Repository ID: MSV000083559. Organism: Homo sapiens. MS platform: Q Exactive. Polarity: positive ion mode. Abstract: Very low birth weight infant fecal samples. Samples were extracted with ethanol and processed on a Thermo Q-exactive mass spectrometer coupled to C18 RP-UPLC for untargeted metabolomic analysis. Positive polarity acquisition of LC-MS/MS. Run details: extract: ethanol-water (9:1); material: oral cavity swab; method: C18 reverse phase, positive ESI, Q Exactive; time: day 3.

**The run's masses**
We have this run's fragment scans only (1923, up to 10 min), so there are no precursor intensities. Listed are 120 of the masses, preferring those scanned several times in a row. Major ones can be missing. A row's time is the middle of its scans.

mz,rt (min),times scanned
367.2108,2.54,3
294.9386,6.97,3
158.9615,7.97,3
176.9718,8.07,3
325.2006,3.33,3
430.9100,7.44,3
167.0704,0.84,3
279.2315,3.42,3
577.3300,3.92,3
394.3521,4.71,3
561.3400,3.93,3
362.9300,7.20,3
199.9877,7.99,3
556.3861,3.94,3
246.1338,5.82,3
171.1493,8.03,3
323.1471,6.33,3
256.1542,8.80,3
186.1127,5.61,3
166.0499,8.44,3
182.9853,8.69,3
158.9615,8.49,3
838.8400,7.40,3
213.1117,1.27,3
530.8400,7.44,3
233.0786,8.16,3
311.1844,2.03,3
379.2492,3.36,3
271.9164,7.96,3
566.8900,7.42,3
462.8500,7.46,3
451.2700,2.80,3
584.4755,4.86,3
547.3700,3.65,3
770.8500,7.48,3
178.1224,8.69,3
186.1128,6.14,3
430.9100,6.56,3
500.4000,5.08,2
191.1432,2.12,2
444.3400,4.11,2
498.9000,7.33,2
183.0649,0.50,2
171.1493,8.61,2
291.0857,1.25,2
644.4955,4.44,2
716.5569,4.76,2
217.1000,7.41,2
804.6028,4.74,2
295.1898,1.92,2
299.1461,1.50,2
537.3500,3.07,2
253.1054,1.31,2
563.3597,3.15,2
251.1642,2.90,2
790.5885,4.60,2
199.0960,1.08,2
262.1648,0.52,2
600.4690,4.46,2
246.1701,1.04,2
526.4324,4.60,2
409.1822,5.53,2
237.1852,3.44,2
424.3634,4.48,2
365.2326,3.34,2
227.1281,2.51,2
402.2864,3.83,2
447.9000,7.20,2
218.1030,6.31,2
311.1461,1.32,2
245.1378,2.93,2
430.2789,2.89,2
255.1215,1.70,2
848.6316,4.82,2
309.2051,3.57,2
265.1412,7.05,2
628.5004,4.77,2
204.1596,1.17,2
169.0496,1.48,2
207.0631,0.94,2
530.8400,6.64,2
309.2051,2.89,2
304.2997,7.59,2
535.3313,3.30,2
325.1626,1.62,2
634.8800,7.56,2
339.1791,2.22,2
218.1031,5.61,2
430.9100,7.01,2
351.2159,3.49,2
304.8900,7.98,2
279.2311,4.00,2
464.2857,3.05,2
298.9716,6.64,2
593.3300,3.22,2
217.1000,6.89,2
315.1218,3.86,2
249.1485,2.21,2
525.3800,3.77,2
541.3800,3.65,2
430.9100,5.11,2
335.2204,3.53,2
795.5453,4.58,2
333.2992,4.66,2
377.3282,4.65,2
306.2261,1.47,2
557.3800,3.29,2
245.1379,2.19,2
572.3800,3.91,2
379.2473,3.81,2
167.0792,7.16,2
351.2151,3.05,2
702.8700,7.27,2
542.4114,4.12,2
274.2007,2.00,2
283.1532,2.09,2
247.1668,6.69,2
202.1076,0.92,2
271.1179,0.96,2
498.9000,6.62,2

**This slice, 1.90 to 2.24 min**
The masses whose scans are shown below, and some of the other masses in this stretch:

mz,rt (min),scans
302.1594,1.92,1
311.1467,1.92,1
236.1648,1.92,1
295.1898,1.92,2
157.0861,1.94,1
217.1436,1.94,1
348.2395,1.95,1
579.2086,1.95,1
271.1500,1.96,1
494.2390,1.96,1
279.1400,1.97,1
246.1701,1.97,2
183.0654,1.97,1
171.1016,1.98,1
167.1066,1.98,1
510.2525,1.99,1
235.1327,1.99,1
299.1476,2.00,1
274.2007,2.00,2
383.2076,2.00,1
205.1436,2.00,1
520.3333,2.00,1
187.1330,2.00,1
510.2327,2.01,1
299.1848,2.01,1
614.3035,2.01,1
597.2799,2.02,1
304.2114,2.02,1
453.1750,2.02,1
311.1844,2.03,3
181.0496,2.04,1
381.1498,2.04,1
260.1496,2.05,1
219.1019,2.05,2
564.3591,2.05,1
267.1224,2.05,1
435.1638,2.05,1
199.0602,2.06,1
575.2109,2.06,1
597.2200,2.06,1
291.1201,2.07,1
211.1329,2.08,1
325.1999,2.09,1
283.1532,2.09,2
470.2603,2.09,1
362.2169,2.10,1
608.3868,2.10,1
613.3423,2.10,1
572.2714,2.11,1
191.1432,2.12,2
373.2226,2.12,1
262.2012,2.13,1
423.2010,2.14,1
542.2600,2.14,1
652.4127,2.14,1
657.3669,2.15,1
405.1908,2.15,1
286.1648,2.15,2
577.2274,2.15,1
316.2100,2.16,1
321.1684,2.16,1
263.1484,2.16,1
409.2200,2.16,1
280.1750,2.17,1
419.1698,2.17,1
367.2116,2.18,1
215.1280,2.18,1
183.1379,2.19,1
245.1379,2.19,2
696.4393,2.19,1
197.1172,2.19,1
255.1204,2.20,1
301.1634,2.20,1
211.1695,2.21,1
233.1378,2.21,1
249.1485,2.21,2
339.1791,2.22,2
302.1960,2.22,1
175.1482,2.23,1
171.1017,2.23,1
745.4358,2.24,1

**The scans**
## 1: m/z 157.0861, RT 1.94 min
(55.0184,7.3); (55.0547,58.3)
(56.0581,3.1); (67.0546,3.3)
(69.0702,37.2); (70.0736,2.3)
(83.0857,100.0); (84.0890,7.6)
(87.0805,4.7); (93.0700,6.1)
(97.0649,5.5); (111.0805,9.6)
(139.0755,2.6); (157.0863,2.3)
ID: Ion formula C8H13O3+; adduct and structure open.
Peak assignments:
55.0184 C3H3O+ loss of C5H10O2
55.0547 C4H7+ loss of C4H6O3
69.0702 C5H9+ loss of C3H4O3
83.0857 C6H11+ loss of C2H2O3
87.0805 C5H11O+ loss of C3H2O2
93.0700 C7H9+ loss of CH2O2 + H2O
97.0649 C6H9O+ loss of C2H4O2
111.0805 C7H11O+ loss of CH2O2
157.0863 C8H13O3+ precursor

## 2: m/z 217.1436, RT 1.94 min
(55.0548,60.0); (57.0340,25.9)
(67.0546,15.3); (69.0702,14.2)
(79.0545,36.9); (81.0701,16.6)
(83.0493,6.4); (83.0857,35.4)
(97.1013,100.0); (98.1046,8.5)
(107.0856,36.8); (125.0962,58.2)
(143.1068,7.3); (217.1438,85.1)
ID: Ion formula C11H21O4+; adduct and structure open.
Peak assignments:
55.0548 C4H7+ loss of C7H14O4
57.0340 C3H5O+ loss of C8H16O3
67.0546 C5H7+ loss of C6H14O4
69.0702 C5H9+ loss of C6H12O4
79.0545 C6H7+
81.0701 C6H9+ loss of C5H12O4
83.0493 C5H7O+ loss of C6H14O3
83.0857 C6H11+ loss of C5H10O4
97.1013 C7H13+ loss of C4H8O4
107.0856 C8H11+
143.1068 C8H15O2+ loss of C3H6O2
217.1438 C11H21O4+ precursor

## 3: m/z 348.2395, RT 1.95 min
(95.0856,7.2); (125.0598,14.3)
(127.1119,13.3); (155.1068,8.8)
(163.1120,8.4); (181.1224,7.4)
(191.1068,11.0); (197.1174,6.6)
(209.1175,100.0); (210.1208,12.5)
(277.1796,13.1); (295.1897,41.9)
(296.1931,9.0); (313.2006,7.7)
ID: C17H34NO6+; most likely C17H30O6 as [M+NH4]+. No structure assigned. Much of the strong signal is not assigned to this ion.

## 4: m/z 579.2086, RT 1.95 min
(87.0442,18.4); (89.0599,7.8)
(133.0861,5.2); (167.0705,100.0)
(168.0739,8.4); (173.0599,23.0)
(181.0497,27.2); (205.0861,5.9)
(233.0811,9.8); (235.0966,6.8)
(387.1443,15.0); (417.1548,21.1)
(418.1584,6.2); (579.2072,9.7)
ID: Ion formula C28H35O13+; adduct and structure open. Likely class: Lignan glycosides.
Ranked candidates for C28H36O14 [M+H-H2O]+:
COc1cc(C2OCC3(OC4OC(CO)C(O)C(O)C4O)C(c4cc(OC)c(O)c(OC)c4)OCC23)cc(OC)c1O (0.15)
something else (0.85)
Peak assignments:
87.0442 C4H7O2+
89.0599 C4H9O2+
133.0861 C6H13O3+
167.0705 C9H11O3+
173.0599 C11H9O2+
181.0497 C9H9O4+
205.0861 C12H13O3+
233.0811 C13H13O4+
235.0966 C13H15O4+
387.1443 C21H23O7+ loss of C7H12O6
417.1548 C22H25O8+ loss of C6H10O5
579.2072 C28H35O13+ precursor

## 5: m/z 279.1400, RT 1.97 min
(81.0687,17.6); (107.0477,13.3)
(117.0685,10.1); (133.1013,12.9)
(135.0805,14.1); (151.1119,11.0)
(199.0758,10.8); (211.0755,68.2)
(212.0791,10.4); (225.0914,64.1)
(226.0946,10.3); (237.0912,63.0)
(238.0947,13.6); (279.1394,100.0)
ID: Low-mass fragments fit 151.1119 C10H15O+, 133.1013 C10H13+.

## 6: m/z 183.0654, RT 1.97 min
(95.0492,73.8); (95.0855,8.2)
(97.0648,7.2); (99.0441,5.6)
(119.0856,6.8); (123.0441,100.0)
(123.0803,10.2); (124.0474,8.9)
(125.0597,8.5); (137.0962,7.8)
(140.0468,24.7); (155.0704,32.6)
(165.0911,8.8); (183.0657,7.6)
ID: C9H11O4+; most likely C9H10O4 as [M+H]+. No structure assigned.
Ranked candidates for C9H10O4 [M+H]+:
Syringaldehyde, COc1cc(C=O)cc(OC)c1O (0.28)
5-hydroxy-2,4-dimethoxybenzaldehyde, COc1cc(OC)c(C=O)cc1O (0.03)
4-hydroxy-2,5-dimethoxybenzaldehyde, COc1cc(C=O)c(OC)cc1O (0.03)
something else (0.66)
Peak assignments:
95.0492 C6H7O+ loss of C3H4O3
95.0855 C7H11+ loss of C2O4
97.0648 C6H9O+ loss of C3H2O3
99.0441 C5H7O2+ loss of C4H4O2
123.0441 C7H7O2+ loss of C2H4O2
125.0597 C7H9O2+ loss of C2H2O2
140.0468 C7H8O3+•
155.0704 C8H11O3+ loss of CO
183.0657 C9H11O4+ precursor

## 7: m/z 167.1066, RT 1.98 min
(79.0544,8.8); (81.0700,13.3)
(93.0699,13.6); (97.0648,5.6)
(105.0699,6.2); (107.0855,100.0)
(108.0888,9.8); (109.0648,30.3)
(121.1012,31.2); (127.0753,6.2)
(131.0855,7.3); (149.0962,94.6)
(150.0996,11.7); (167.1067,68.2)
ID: Ion formula C10H15O2+; adduct and structure open.
Peak assignments:
79.0544 C6H7+ loss of C4H8O2
81.0700 C6H9+ loss of C4H6O2
93.0699 C7H9+ loss of C3H6O2
97.0648 C6H9O+ loss of C4H6O
105.0699 C8H9+ loss of C2H6O2
107.0855 C8H11+ loss of C2H4O2
109.0648 C7H9O+ loss of C3H6O
127.0753 C7H11O2+ loss of C3H4
131.0855 C10H11+ loss of 2 H2O
167.1067 C10H15O2+ precursor

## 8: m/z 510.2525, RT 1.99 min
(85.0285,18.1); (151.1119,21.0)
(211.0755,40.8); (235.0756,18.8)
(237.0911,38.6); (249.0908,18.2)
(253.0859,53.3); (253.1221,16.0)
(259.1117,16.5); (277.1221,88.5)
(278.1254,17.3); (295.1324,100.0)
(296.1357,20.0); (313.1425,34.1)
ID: Best ion formula, uncertain: C20H41NNaO12+. This ion alone may not settle the call.
Peak assignments:
85.0285 C4H5O2+
151.1119 C10H15O+
211.0755 C14H11O2+
235.0756 C16H11O2+
237.0911 C16H13O2+
249.0908 C17H13O2+
253.0859 C16H13O3+
253.1221 C17H17O2+
259.1117 C19H15O+
277.1221 C19H17O2+

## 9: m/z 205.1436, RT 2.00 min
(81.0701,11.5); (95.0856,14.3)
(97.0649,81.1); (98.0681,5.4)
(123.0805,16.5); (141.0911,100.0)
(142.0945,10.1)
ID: C10H21O4+; most likely C10H20O4 as [M+H]+. No structure assigned.
Peak assignments:
81.0701 C6H9+
95.0856 C7H11+
97.0649 C6H9O+
141.0911 C8H13O2+

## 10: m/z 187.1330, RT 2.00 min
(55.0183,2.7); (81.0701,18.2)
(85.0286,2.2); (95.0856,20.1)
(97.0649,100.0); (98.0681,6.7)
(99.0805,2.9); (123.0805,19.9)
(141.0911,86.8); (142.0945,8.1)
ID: Comes out with scan 9, and the two masses fit one molecule, C10H20O4, as [M+H]+ there and [M+H-H2O]+ here. So this ion is probably C10H19O3+.
Ranked candidates for C10H18O3 [M+H]+:
ethyl 3-(oxan-3-yl)propanoate, CCOC(=O)CCC1CCCOC1 (0.09)
ethyl 2-(2-methyloxan-4-yl)acetate, CCOC(=O)CC1CCOC(C)C1 (0.04)
something else (0.87)
Peak assignments:
81.0701 C6H9+ loss of C4H10O3
95.0856 C7H11+ loss of C3H8O3
97.0649 C6H9O+ loss of C4H10O2
141.0911 C8H13O2+ loss of C2H6O

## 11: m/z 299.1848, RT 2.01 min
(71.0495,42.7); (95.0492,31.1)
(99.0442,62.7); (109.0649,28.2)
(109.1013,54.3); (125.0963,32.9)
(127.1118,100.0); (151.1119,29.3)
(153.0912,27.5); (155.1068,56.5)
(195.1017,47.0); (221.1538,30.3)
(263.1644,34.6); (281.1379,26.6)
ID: Ion formula C16H27O5+; adduct and structure open. This ion alone may not settle the call.
Peak assignments:
71.0495 C4H7O+
95.0492 C6H7O+
99.0442 C5H7O2+
109.0649 C7H9O+ loss of C9H18O4
109.1013 C8H13+ loss of C8H14O5
127.1118 C8H15O+ loss of C8H12O4
151.1119 C10H15O+ loss of C6H12O4
153.0912 C9H13O2+ loss of C7H14O3
155.1068 C9H15O2+ loss of C7H12O3
195.1017 C11H15O3+ loss of C5H12O2
221.1538 C14H21O2+ loss of C2H6O3
263.1644 C16H23O3+ loss of 2 H2O

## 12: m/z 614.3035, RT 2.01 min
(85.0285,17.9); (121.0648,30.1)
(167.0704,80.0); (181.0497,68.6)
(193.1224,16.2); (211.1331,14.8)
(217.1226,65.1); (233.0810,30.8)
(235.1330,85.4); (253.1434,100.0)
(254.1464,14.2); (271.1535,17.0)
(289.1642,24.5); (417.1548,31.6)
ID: Tentatively CC(CC=CCC(C)C(CC(=O)O)OC1OC(COC2OC(C)C(O)C(O)C2O)C(O)C(O)C1O)C(O)CC(=O)O or a related isomer (C26H44O15, [M+NH4]+).
Ranked candidates for C26H44O15 [M+NH4]+:
CC(CC=CCC(C)C(CC(=O)O)OC1OC(COC2OC(C)C(O)C(O)C2O)C(O)C(O)C1O)C(O)CC(=O)O (0.12)
something else (0.88)
Peak assignments:
85.0285 C4H5O2+
121.0648 C8H9O+
167.0704 C9H11O3+
181.0497 C9H9O4+
193.1224 C12H17O2+
211.1331 C12H19O3+
217.1226 C14H17O2+
233.0810 C13H13O4+
235.1330 C14H19O3+
253.1434 C14H21O4+
271.1535 C14H23O5+
289.1642 C14H25O6+

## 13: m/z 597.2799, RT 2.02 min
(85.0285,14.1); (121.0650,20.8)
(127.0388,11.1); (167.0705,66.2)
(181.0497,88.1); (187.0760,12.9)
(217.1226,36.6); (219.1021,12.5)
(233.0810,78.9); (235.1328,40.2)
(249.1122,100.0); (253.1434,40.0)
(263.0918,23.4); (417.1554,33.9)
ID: Low-mass fragments fit 121.0650 C8H9O+, 85.0285 C4H5O2+. Tentative formulas, best first: C32H41N2O9+, score 0.13.

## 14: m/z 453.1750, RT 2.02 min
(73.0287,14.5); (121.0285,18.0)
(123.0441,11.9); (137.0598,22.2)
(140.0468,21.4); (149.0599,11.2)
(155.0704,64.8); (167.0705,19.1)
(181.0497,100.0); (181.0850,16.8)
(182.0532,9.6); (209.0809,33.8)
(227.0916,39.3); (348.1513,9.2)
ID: Ion formula C22H29O10+; adduct and structure open.
Peak assignments:
73.0287 C3H5O2+
121.0285 C7H5O2+
123.0441 C7H7O2+
137.0598 C8H9O2+
140.0468 C7H8O3+•
149.0599 C9H9O2+
155.0704 C8H11O3+
167.0705 C9H11O3+
181.0497 C9H9O4+
209.0809 C11H13O4+
227.0916 C11H15O5+

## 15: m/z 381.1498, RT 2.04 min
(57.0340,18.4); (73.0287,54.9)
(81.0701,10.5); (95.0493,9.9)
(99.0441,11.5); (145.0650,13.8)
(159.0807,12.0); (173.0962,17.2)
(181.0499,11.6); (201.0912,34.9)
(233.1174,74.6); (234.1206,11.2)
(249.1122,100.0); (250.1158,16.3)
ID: Low-mass fragments fit 99.0441 C5H7O2+, 95.0493 C6H7O+, 81.0701 C6H9+, 73.0287 C3H5O2+, 57.0340 C3H5O+.

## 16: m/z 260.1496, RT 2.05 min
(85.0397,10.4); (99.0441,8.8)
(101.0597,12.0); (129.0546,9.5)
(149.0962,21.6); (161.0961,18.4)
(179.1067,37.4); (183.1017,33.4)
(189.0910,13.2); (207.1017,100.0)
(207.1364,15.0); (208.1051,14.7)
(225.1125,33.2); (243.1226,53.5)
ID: C12H22NO5+; most likely C12H18O5 as [M+NH4]+. No structure assigned.
Peak assignments:
99.0441 C5H7O2+ loss of C7H15NO3
101.0597 C5H9O2+ loss of C7H13NO3
129.0546 C6H9O3+ loss of C6H13NO2
161.0961 C11H13O+
179.1067 C11H15O2+
183.1017 C10H15O3+ loss of C2H7NO2
189.0910 C12H13O2+
207.1017 C12H15O3+ loss of 2 H2O + NH3
225.1125 C12H17O4+ loss of H2O + NH3
243.1226 C12H19O5+ loss of NH3

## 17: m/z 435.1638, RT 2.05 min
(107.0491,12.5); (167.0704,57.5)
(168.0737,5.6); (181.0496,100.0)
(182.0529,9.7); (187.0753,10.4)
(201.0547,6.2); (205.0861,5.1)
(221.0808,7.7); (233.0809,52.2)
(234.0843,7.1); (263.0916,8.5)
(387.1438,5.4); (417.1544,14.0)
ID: C22H27O9+; most likely C22H26O9 as [M+H]+. No structure assigned. Likely class: Furanoid lignans.
Ranked candidates for C22H26O9 [M+H]+:
Ciwujiatone, COc1cc(C(=O)C2COC(c3cc(OC)c(O)c(OC)c3)C2CO)cc(OC)c1O (0.45)
COc1cc(C2OCC3C2COC3(O)c2cc(OC)c(O)c(OC)c2)cc(OC)c1O (in silico) (0.03)
something else (0.52)
Peak assignments:
107.0491 C7H7O+
167.0704 C9H11O3+
181.0496 C9H9O4+
187.0753 C12H11O2+
201.0547 C12H9O3+
205.0861 C12H13O3+
221.0808 C12H13O4+
233.0809 C13H13O4+
263.0916 C14H15O5+ loss of C8H12O4
387.1438 C21H23O7+ loss of CH4O2
417.1544 C22H25O8+ loss of H2O

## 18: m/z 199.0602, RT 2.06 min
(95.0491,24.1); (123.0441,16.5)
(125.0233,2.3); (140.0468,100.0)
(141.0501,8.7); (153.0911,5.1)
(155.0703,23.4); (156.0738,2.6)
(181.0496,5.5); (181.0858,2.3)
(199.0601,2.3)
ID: [M+H]+ of Syringic acid (C9H10O5); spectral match. COc1cc(C(=O)O)cc(OC)c1O. Belongs to Benzenoids > Benzene and substituted derivatives.
Peak assignments:
95.0491 C6H7O+ loss of C3H4O4
123.0441 C7H7O2+ loss of C2H4O3
125.0233 C6H5O3+ loss of C3H6O2
140.0468 C7H8O3+•
155.0703 C8H11O3+ loss of CO2
181.0496 C9H9O4+ loss of H2O
199.0601 C9H11O5+ precursor

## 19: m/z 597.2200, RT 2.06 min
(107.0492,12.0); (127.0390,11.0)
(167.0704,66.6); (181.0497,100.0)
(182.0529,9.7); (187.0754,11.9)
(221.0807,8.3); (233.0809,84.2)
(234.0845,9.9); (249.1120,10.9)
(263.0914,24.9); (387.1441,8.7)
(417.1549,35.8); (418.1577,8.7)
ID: Tentatively COc1cc(C(=O)C2COC(c3cc(OC)c(OC4OC(CO)C(O)C(O)C4O)c(OC)c3)C2CO)cc(OC)c1O or a related isomer (C28H36O14, [M+H]+). Likely class: Lignan glycosides.
Peak assignments:
107.0492 C7H7O+
127.0390 C6H7O3+
167.0704 C9H11O3+
181.0497 C9H9O4+
187.0754 C12H11O2+
221.0807 C12H13O4+
233.0809 C13H13O4+
249.1120 C14H17O4+
263.0914 C14H15O5+
387.1441 C21H23O7+
417.1549 C22H25O8+ loss of C6H12O6

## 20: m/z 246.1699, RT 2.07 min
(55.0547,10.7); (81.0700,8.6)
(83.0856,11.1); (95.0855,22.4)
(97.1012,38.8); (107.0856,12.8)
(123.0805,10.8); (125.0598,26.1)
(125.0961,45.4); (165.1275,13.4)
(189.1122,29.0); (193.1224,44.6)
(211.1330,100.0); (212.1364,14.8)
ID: C12H24NO4+; most likely C12H20O4 as [M+NH4]+. No structure assigned.
Peak assignments:
55.0547 C4H7+ loss of C8H17NO4
81.0700 C6H9+ loss of C6H15NO4
83.0856 C6H11+ loss of C6H13NO4
95.0855 C7H11+ loss of C5H13NO4
97.1012 C7H13+ loss of C5H11NO4
107.0856 C8H11+
125.0598 C7H9O2+
165.1275 C11H17O+
189.1122 C9H17O4+ loss of C3H7N
193.1224 C12H17O2+ loss of 2 H2O + NH3
211.1330 C12H19O3+ loss of H2O + NH3

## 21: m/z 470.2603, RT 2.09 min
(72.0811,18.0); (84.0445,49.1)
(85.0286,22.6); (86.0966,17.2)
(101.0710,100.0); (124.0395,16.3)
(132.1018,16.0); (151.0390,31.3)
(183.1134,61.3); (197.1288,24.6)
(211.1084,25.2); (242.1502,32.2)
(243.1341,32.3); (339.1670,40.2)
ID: Best ion formula, uncertain: C21H36N5O7+.
Peak assignments:
72.0811 C4H10N+
84.0445 C4H6NO+
85.0286 C4H5O2+
86.0966 C5H12N+
101.0710 C4H9N2O+
124.0395 C6H6NO2+
132.1018 C6H14NO2+
151.0390 C8H7O3+
183.1134 C9H15N2O2+
197.1288 C10H17N2O2+
211.1084 C10H15N2O3+
242.1502 C11H20N3O3+
243.1341 C11H19N2O4+
339.1670 C15H23N4O5+ loss of C6H13NO2

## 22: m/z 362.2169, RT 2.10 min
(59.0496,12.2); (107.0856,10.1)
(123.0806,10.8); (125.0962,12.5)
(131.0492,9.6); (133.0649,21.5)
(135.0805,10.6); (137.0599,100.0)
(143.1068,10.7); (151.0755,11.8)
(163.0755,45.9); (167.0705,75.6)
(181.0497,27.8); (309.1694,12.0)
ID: C17H32NO7+; most likely C17H28O7 as [M+NH4]+. No structure assigned.
Ranked candidates for C17H28O7 [M+NH4]+:
Monic acid A, CC(=CC(=O)O)CC1OCC(CC2OC2C(C)C(C)O)C(O)C1O (0.26)
CC(=CC(=O)O)CC1(CC2OC2C(C)C(C)O)OCCC(O)C1O (0.04)
something else (0.70)
Peak assignments:
59.0496 C3H7O+
107.0856 C8H11+
131.0492 C9H7O+
133.0649 C9H9O+
137.0599 C8H9O2+
143.1068 C8H15O2+
151.0755 C9H11O2+
163.0755 C10H11O2+
167.0705 C9H11O3+
181.0497 C9H9O4+
309.1694 C17H25O5+ loss of 2 H2O + NH3

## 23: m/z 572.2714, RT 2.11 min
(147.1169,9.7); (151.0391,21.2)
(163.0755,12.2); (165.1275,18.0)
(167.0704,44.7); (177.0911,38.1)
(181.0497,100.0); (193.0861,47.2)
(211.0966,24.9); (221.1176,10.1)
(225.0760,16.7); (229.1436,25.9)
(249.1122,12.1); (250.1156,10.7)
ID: C27H42NO12+; most likely C27H38O12 as [M+NH4]+. No structure assigned.
Peak assignments:
147.1169 C11H15+
151.0391 C8H7O3+
163.0755 C10H11O2+
165.1275 C11H17O+
167.0704 C9H11O3+
177.0911 C11H13O2+
181.0497 C9H9O4+
193.0861 C11H13O3+
211.0966 C11H15O4+
221.1176 C13H17O3+
225.0760 C11H13O5+
229.1436 C12H21O4+
249.1122 C14H17O4+

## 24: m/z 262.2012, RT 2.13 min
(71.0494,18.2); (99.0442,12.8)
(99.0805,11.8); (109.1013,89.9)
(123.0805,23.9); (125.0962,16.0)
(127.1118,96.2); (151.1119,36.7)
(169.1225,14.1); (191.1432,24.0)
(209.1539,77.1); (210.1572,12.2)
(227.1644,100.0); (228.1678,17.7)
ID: C13H28NO4+; most likely C13H24O4 as [M+NH4]+. No structure assigned.
Ranked candidates for C13H24O4 [M+NH4]+:
CC(=O)CCC(O)C1(C)CCC(C(C)(C)O)O1 (0.11)
something else (0.89)
Peak assignments:
71.0494 C4H7O+ loss of C9H21NO3
99.0442 C5H7O2+
99.0805 C6H11O+ loss of C7H17NO3
109.1013 C8H13+
127.1118 C8H15O+ loss of C5H13NO3
151.1119 C10H15O+
169.1225 C10H17O2+
191.1432 C13H19O+
209.1539 C13H21O2+ loss of 2 H2O + NH3
227.1644 C13H23O3+ loss of H2O + NH3

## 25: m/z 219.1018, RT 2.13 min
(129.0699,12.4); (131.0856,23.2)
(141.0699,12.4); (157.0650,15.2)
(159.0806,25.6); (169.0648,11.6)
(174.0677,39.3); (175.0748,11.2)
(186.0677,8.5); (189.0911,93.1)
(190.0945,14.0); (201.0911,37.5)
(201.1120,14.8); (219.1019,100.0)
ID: Ion formula C13H15O3+; adduct and structure open.
Peak assignments:
129.0699 C10H9+ loss of C3H6O3
131.0856 C10H11+ loss of C3H4O3
141.0699 C11H9+ loss of C2H6O3
157.0650 C11H9O+ loss of C2H6O2
159.0806 C11H11O+ loss of C2H4O2
169.0648 C12H9O+
174.0677 C11H10O2+•
175.0748 C11H11O2+ loss of C2H4O
189.0911 C12H13O2+ loss of CH2O
201.0911 C13H13O2+ loss of H2O
219.1019 C13H15O3+ precursor

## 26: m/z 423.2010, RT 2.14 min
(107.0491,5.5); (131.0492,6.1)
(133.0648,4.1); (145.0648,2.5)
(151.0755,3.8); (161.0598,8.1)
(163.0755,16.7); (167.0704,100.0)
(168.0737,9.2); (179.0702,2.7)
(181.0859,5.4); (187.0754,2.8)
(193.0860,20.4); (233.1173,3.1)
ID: [M+H]+ of C22H30O8; best candidate, uncertain: 5,5'-Dimethoxysecoisolariciresinol, COc1cc(CC(CO)C(CO)Cc2cc(OC)c(O)c(OC)c2)cc(OC)c1O. Likely class: Dibenzylbutane lignans.
Ranked candidates for C22H30O8 [M+H]+:
5,5'-Dimethoxysecoisolariciresinol, COc1cc(CC(CO)C(CO)Cc2cc(OC)c(O)c(OC)c2)cc(OC)c1O (0.56)
COc1cc(CC(O)C(O)CC(O)CCc2cc(OC)c(O)c(OC)c2)ccc1O (0.04)
something else (0.40)
Peak assignments:
107.0491 C7H7O+
131.0492 C9H7O+
133.0648 C9H9O+
161.0598 C10H9O2+
163.0755 C10H11O2+
167.0704 C9H11O3+
181.0859 C10H13O3+
193.0860 C11H13O3+

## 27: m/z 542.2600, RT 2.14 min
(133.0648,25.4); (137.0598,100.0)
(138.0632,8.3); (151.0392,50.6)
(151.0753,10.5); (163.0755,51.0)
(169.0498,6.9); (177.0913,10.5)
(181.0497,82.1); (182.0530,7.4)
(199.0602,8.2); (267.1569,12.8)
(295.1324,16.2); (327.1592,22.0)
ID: Tentatively Secoisolariciresinol monoglucoside, COc1cc(CC(CO)C(COC2OC(CO)C(O)C(O)C2O)Cc2ccc(O)c(OC)c2)ccc1O or a related isomer (C26H36O11, [M+NH4]+). Likely class: Lignan glycosides.
Ranked candidates for C26H36O11 [M+NH4]+:
Secoisolariciresinol monoglucoside, COc1cc(CC(CO)C(COC2OC(CO)C(O)C(O)C2O)Cc2ccc(O)c(OC)c2)ccc1O (0.41)
COc1cc(CC(CO)C(CO)Cc2ccc(OC3OC(CO)C(O)C(O)C3O)c(OC)c2)ccc1O (0.04)
something else (0.55)
Peak assignments:
133.0648 C9H9O+
137.0598 C8H9O2+
151.0392 C8H7O3+
151.0753 C9H11O2+
163.0755 C10H11O2+
169.0498 C8H9O4+
177.0913 C11H13O2+
181.0497 C9H9O4+
199.0602 C9H11O5+
295.1324 C19H19O3+

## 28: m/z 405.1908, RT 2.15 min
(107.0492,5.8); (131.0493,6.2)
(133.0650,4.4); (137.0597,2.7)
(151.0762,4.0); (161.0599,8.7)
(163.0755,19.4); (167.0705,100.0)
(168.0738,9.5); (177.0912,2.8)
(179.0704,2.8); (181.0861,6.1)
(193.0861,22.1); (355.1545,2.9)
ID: Elutes with scan 26, and together they fit one molecule, C22H30O8, as [M+H]+ there and [M+H-H2O]+ here. That would make the ion C22H29O7+.
Peak assignments:
107.0492 C7H7O+
131.0493 C9H7O+
133.0650 C9H9O+
151.0762 C9H11O2+
161.0599 C10H9O2+
163.0755 C10H11O2+
167.0705 C9H11O3+
181.0861 C10H13O3+
193.0861 C11H13O3+

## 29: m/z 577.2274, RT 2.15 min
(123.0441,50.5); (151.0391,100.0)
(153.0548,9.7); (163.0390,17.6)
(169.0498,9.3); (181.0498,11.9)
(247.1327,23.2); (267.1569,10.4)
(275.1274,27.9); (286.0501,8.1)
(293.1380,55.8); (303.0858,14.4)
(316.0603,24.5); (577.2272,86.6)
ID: Elutes with scan 23, and the two masses fit one molecule, C27H38O12, as [M+NH4]+ there and [M+Na]+ here. Without that clue: Ion formula C29H37O12+; adduct and structure open.
Peak assignments:
123.0441 C7H7O2+
151.0391 C8H7O3+
153.0548 C8H9O3+
163.0390 C9H7O3+
169.0498 C8H9O4+
181.0498 C9H9O4+
247.1327 C15H19O3+
275.1274 C16H19O4+
293.1380 C16H21O5+
303.0858 C16H15O6+
577.2272 C29H37O12+ precursor

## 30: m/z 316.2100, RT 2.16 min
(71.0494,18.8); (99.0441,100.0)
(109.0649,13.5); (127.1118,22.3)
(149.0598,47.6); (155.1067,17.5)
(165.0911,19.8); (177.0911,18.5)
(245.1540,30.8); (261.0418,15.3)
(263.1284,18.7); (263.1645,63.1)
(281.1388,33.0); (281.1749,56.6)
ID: C16H30NO5+; most likely C16H26O5 as [M+NH4]+. No structure assigned.
Peak assignments:
71.0494 C4H7O+
99.0441 C5H7O2+
109.0649 C7H9O+
127.1118 C8H15O+ loss of C8H15NO4
149.0598 C9H9O2+
155.1067 C9H15O2+ loss of C7H15NO3
165.0911 C10H13O2+
245.1540 C16H21O2+
263.1645 C16H23O3+ loss of 2 H2O + NH3
281.1749 C16H25O4+ loss of H2O + NH3

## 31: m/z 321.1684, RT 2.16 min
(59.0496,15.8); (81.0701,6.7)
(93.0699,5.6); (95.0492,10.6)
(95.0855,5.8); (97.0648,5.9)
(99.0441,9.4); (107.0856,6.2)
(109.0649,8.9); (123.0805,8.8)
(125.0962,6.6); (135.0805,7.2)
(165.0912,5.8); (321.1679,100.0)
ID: Tentative formulas, best first: C18H25O5+, score 0.84. Top candidate: [M+H]+ of C18H24O5. If C18H25O5+: peaks explained: 165.0912 C10H13O2+, 109.0649 C7H9O+, 107.0856 C8H11+, 99.0441 C5H7O2+, 97.0648 C6H9O+, 95.0855 C7H11+, 95.0492 C6H7O+, 93.0699 C7H9+, 81.0701 C6H9+, 59.0496 C3H7O+.

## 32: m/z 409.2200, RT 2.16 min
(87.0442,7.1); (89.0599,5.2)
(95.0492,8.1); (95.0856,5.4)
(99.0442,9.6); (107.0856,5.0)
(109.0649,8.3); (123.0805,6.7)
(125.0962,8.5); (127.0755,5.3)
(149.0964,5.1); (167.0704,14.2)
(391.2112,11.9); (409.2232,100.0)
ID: Low-mass fragments fit 127.0755 C7H11O2+, 109.0649 C7H9O+, 107.0856 C8H11+, 99.0442 C5H7O2+, 95.0856 C7H11+, 95.0492 C6H7O+, 89.0599 C4H9O2+, 87.0442 C4H7O2+. Often a marker: 89.0599 (polyethylene glycol unit); isomers are possible.

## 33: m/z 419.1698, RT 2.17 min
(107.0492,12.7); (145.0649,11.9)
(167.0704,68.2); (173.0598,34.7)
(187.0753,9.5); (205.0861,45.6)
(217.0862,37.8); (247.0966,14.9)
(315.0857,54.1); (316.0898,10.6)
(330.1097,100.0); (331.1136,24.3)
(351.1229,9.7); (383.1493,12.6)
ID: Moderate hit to syringaresinol, c1c(C2OCC3C(c4cc(OC)c(O)c(OC)c4)OCC23)cc(OC)c(O)c1OC; C22H26O8 as [M+H]+. The formula is firmer than the structure.
Peak assignments:
107.0492 C7H7O+
145.0649 C10H9O+
167.0704 C9H11O3+
173.0598 C11H9O2+
187.0753 C12H11O2+
205.0861 C12H13O3+
217.0862 C13H13O3+
247.0966 C14H15O4+ loss of C8H12O4
315.0857 C17H15O6+ loss of C5H12O2
330.1097 C18H18O6+•
351.1229 C21H19O5+

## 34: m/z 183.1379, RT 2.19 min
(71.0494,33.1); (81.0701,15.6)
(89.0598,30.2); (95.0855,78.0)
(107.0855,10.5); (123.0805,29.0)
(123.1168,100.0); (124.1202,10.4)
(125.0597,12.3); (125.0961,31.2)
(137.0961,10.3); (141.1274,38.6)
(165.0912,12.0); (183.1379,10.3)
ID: Ion formula C11H19O2+; adduct and structure open.
Peak assignments:
71.0494 C4H7O+ loss of C7H12O
81.0701 C6H9+ loss of C5H10O2
95.0855 C7H11+ loss of C4H8O2
107.0855 C8H11+ loss of C3H8O2
123.1168 C9H15+ loss of C2H4O2
125.0597 C7H9O2+ loss of C4H10
137.0961 C9H13O+ loss of C2H6O
141.1274 C9H17O+ loss of C2H2O
183.1379 C11H19O2+ precursor

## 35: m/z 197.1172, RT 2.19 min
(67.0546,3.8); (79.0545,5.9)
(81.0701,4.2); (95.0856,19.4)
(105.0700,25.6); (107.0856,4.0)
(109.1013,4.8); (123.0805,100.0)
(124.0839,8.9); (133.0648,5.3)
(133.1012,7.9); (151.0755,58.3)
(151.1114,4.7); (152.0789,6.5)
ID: Ion formula C11H17O3+; adduct and structure open.
Peak assignments:
79.0545 C6H7+ loss of C5H10O3
81.0701 C6H9+ loss of C5H8O3
95.0856 C7H11+ loss of C4H6O3
105.0700 C8H9+ loss of C3H8O3
107.0856 C8H11+ loss of C3H6O3
109.1013 C8H13+ loss of C3H4O3
133.0648 C9H9O+
133.1012 C10H13+ loss of CH2O2 + H2O
151.0755 C9H11O2+ loss of C2H6O
151.1114 C10H15O+ loss of CH2O2

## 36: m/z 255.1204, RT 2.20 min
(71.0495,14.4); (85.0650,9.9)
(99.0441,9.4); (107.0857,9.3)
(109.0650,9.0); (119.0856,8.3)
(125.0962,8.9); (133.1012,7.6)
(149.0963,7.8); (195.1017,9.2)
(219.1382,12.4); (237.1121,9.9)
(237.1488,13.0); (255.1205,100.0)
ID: C11H20NaO5+; most likely C11H20O5 as [M+Na]+. No structure assigned. This ion alone may not settle the call.
Peak assignments:
71.0495 C4H7O+ loss of C7H13NaO4
85.0650 C5H9O+ loss of C6H11NaO4
99.0441 C5H7O2+ loss of C6H13NaO3
107.0857 C8H11+
109.0650 C7H9O+
119.0856 C9H11+
133.1012 C10H13+
195.1017 C11H15O3+
255.1205 C11H20NaO5+ precursor

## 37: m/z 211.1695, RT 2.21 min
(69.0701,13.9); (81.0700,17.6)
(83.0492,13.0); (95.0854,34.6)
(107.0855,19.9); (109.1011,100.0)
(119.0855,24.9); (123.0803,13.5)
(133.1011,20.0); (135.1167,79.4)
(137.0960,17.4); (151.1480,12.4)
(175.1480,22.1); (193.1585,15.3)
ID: Ion formula C13H23O2+; adduct and structure open.
Peak assignments:
69.0701 C5H9+ loss of C8H14O2
81.0700 C6H9+ loss of C7H14O2
83.0492 C5H7O+ loss of C8H16O
95.0854 C7H11+ loss of C6H12O2
107.0855 C8H11+ loss of C5H12O2
109.1011 C8H13+ loss of C5H10O2
133.1011 C10H13+
135.1167 C10H15+ loss of C3H8O2
137.0960 C9H13O+ loss of C4H10O
151.1480 C11H19+ loss of C2H4O2
175.1480 C13H19+ loss of 2 H2O
193.1585 C13H21O+ loss of H2O

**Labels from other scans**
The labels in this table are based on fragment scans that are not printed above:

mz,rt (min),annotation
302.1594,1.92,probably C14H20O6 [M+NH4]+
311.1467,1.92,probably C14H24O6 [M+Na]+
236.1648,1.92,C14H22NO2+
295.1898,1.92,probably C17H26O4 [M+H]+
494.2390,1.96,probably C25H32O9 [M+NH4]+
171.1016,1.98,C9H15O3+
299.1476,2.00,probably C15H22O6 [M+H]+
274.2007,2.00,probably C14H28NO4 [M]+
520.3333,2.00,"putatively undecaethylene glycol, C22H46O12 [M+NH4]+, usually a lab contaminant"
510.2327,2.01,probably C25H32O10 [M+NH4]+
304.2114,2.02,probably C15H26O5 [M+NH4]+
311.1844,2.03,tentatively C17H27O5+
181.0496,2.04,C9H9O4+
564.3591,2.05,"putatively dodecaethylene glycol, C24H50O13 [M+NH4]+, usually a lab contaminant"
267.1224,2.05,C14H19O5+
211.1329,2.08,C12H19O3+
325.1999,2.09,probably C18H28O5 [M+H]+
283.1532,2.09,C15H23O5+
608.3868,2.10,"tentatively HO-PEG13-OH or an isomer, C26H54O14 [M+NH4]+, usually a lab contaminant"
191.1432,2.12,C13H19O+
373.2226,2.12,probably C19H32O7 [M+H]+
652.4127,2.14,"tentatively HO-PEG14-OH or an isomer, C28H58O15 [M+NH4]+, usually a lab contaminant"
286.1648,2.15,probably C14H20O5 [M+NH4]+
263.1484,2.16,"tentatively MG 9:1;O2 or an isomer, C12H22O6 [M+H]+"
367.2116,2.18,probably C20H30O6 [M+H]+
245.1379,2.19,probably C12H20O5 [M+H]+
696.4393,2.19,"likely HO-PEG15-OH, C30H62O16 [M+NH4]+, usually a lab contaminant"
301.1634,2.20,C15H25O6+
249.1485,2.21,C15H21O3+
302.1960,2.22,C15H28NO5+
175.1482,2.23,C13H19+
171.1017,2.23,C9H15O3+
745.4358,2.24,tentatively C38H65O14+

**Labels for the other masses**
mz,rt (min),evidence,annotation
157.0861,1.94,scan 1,C8H13O3+
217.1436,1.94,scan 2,C11H21O4+
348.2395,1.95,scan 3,probably C17H30O6 [M+NH4]+ (the spectrum may be mixed)
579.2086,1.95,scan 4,C28H35O13+
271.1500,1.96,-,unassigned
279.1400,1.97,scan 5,unassigned
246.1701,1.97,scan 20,probably C12H20O4 [M+NH4]+
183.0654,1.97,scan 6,probably C9H10O4 [M+H]+
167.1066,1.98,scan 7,C10H15O2+
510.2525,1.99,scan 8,tentatively C20H41NNaO12+
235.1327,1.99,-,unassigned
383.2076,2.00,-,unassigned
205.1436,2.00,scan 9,probably C10H20O4 [M+H]+
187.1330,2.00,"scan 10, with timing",probably [M+H-H2O]+ of the molecule that gives 205.1436 (C10H20O4)
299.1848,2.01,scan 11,probably C16H27O5+
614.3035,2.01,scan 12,"tentatively CC(CC=CCC(C)C(CC(=O)O)OC1OC(COC2OC(C)C(O)C(O)C2O)C(O)C(O)C1O)C(O)CC(=O)O or an isomer, C26H44O15 [M+NH4]+"
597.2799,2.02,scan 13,unassigned
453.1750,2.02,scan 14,C22H29O10+
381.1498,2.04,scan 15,unassigned
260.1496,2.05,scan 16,probably C12H18O5 [M+NH4]+
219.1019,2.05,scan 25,C13H15O3+
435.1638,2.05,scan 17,probably C22H26O9 [M+H]+
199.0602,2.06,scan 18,"putatively Syringic acid, C9H10O5 [M+H]+"
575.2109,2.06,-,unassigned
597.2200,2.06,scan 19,"tentatively COc1cc(C(=O)C2COC(c3cc(OC)c(OC4OC(CO)C(O)C(O)C4O)c(OC)c3)C2CO)cc(OC)c1O or an isomer, C28H36O14 [M+H]+"
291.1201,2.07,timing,probably [M+Na]+ of the molecule that gives 286.1648 (C14H20O5)
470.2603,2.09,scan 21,tentatively C21H36N5O7+
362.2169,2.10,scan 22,probably C17H28O7 [M+NH4]+
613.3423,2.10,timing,"probably [M+Na]+ of the molecule that gives 608.3868 (tentatively HO-PEG13-OH or an isomer), usually a lab contaminant"
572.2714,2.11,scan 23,probably C27H38O12 [M+NH4]+
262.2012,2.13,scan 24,probably C13H24O4 [M+NH4]+
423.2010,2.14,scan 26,"tentatively 5,5'-Dimethoxysecoisolariciresinol, C22H30O8 [M+H]+"
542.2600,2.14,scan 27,"tentatively Secoisolariciresinol monoglucoside or an isomer, C26H36O11 [M+NH4]+"
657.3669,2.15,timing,"probably [M+Na]+ of the molecule that gives 652.4127 (tentatively HO-PEG14-OH or an isomer), usually a lab contaminant"
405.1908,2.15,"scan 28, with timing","probably [M+H-H2O]+ of the molecule that gives 423.2010 (tentatively 5,5'-Dimethoxysecoisolariciresinol)"
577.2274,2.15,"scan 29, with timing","C29H37O12+, though it may just be [M+Na]+ of the molecule that gives 572.2714 (C27H38O12)"
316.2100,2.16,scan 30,probably C16H26O5 [M+NH4]+
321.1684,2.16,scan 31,unassigned
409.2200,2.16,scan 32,unassigned
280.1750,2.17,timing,probably [M+NH4]+ of the molecule that gives 263.1484 (tentatively MG 9:1;O2 or an isomer)
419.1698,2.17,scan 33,"tentatively syringaresinol or an isomer, C22H26O8 [M+H]+"
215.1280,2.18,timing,probably [M+H-H2O]+ of the molecule that gives 255.1204 (C11H20O5)
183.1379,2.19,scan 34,C11H19O2+
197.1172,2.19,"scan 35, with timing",probably [M+H-2H2O]+ of the molecule that gives 255.1204 (C11H20O5)
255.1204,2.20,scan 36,probably C11H20O5 [M+Na]+
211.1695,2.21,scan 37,C13H23O2+
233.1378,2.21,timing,probably [M+H]+ of the molecule that gives 255.1204 (C11H20O5)
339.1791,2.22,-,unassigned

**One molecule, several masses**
- At 2.00 min, 2 masses probably come from one molecule, C10H20O4: 205.1436 [M+H]+ and 187.1330 [M+H-H2O]+.
- At 2.10 min, 2 masses probably come from one molecule, tentatively HO-PEG13-OH or an isomer (C26H54O14), usually a lab contaminant: 608.3868 [M+NH4]+ and 613.3423 [M+Na]+.
- At 2.14 min, 2 masses probably come from one molecule, tentatively 5,5'-Dimethoxysecoisolariciresinol (C22H30O8): 423.2010 [M+H]+ and 405.1908 [M+H-H2O]+.
- At 2.14 min, 2 masses probably come from one molecule, tentatively HO-PEG14-OH or an isomer (C28H58O15), usually a lab contaminant: 652.4127 [M+NH4]+ and 657.3669 [M+Na]+.
- At 2.15 min, 2 masses probably come from one molecule, C14H20O5: 286.1648 [M+NH4]+ and 291.1201 [M+Na]+.
- At 2.16 min, 2 masses probably come from one molecule, tentatively MG 9:1;O2 or an isomer (C12H22O6): 263.1484 [M+H]+ and 280.1750 [M+NH4]+.
- At 2.20 min, 4 masses probably come from one molecule, C11H20O5: 255.1204 [M+Na]+, 233.1378 [M+H]+, 215.1280 [M+H-H2O]+ and 197.1172 [M+H-2H2O]+.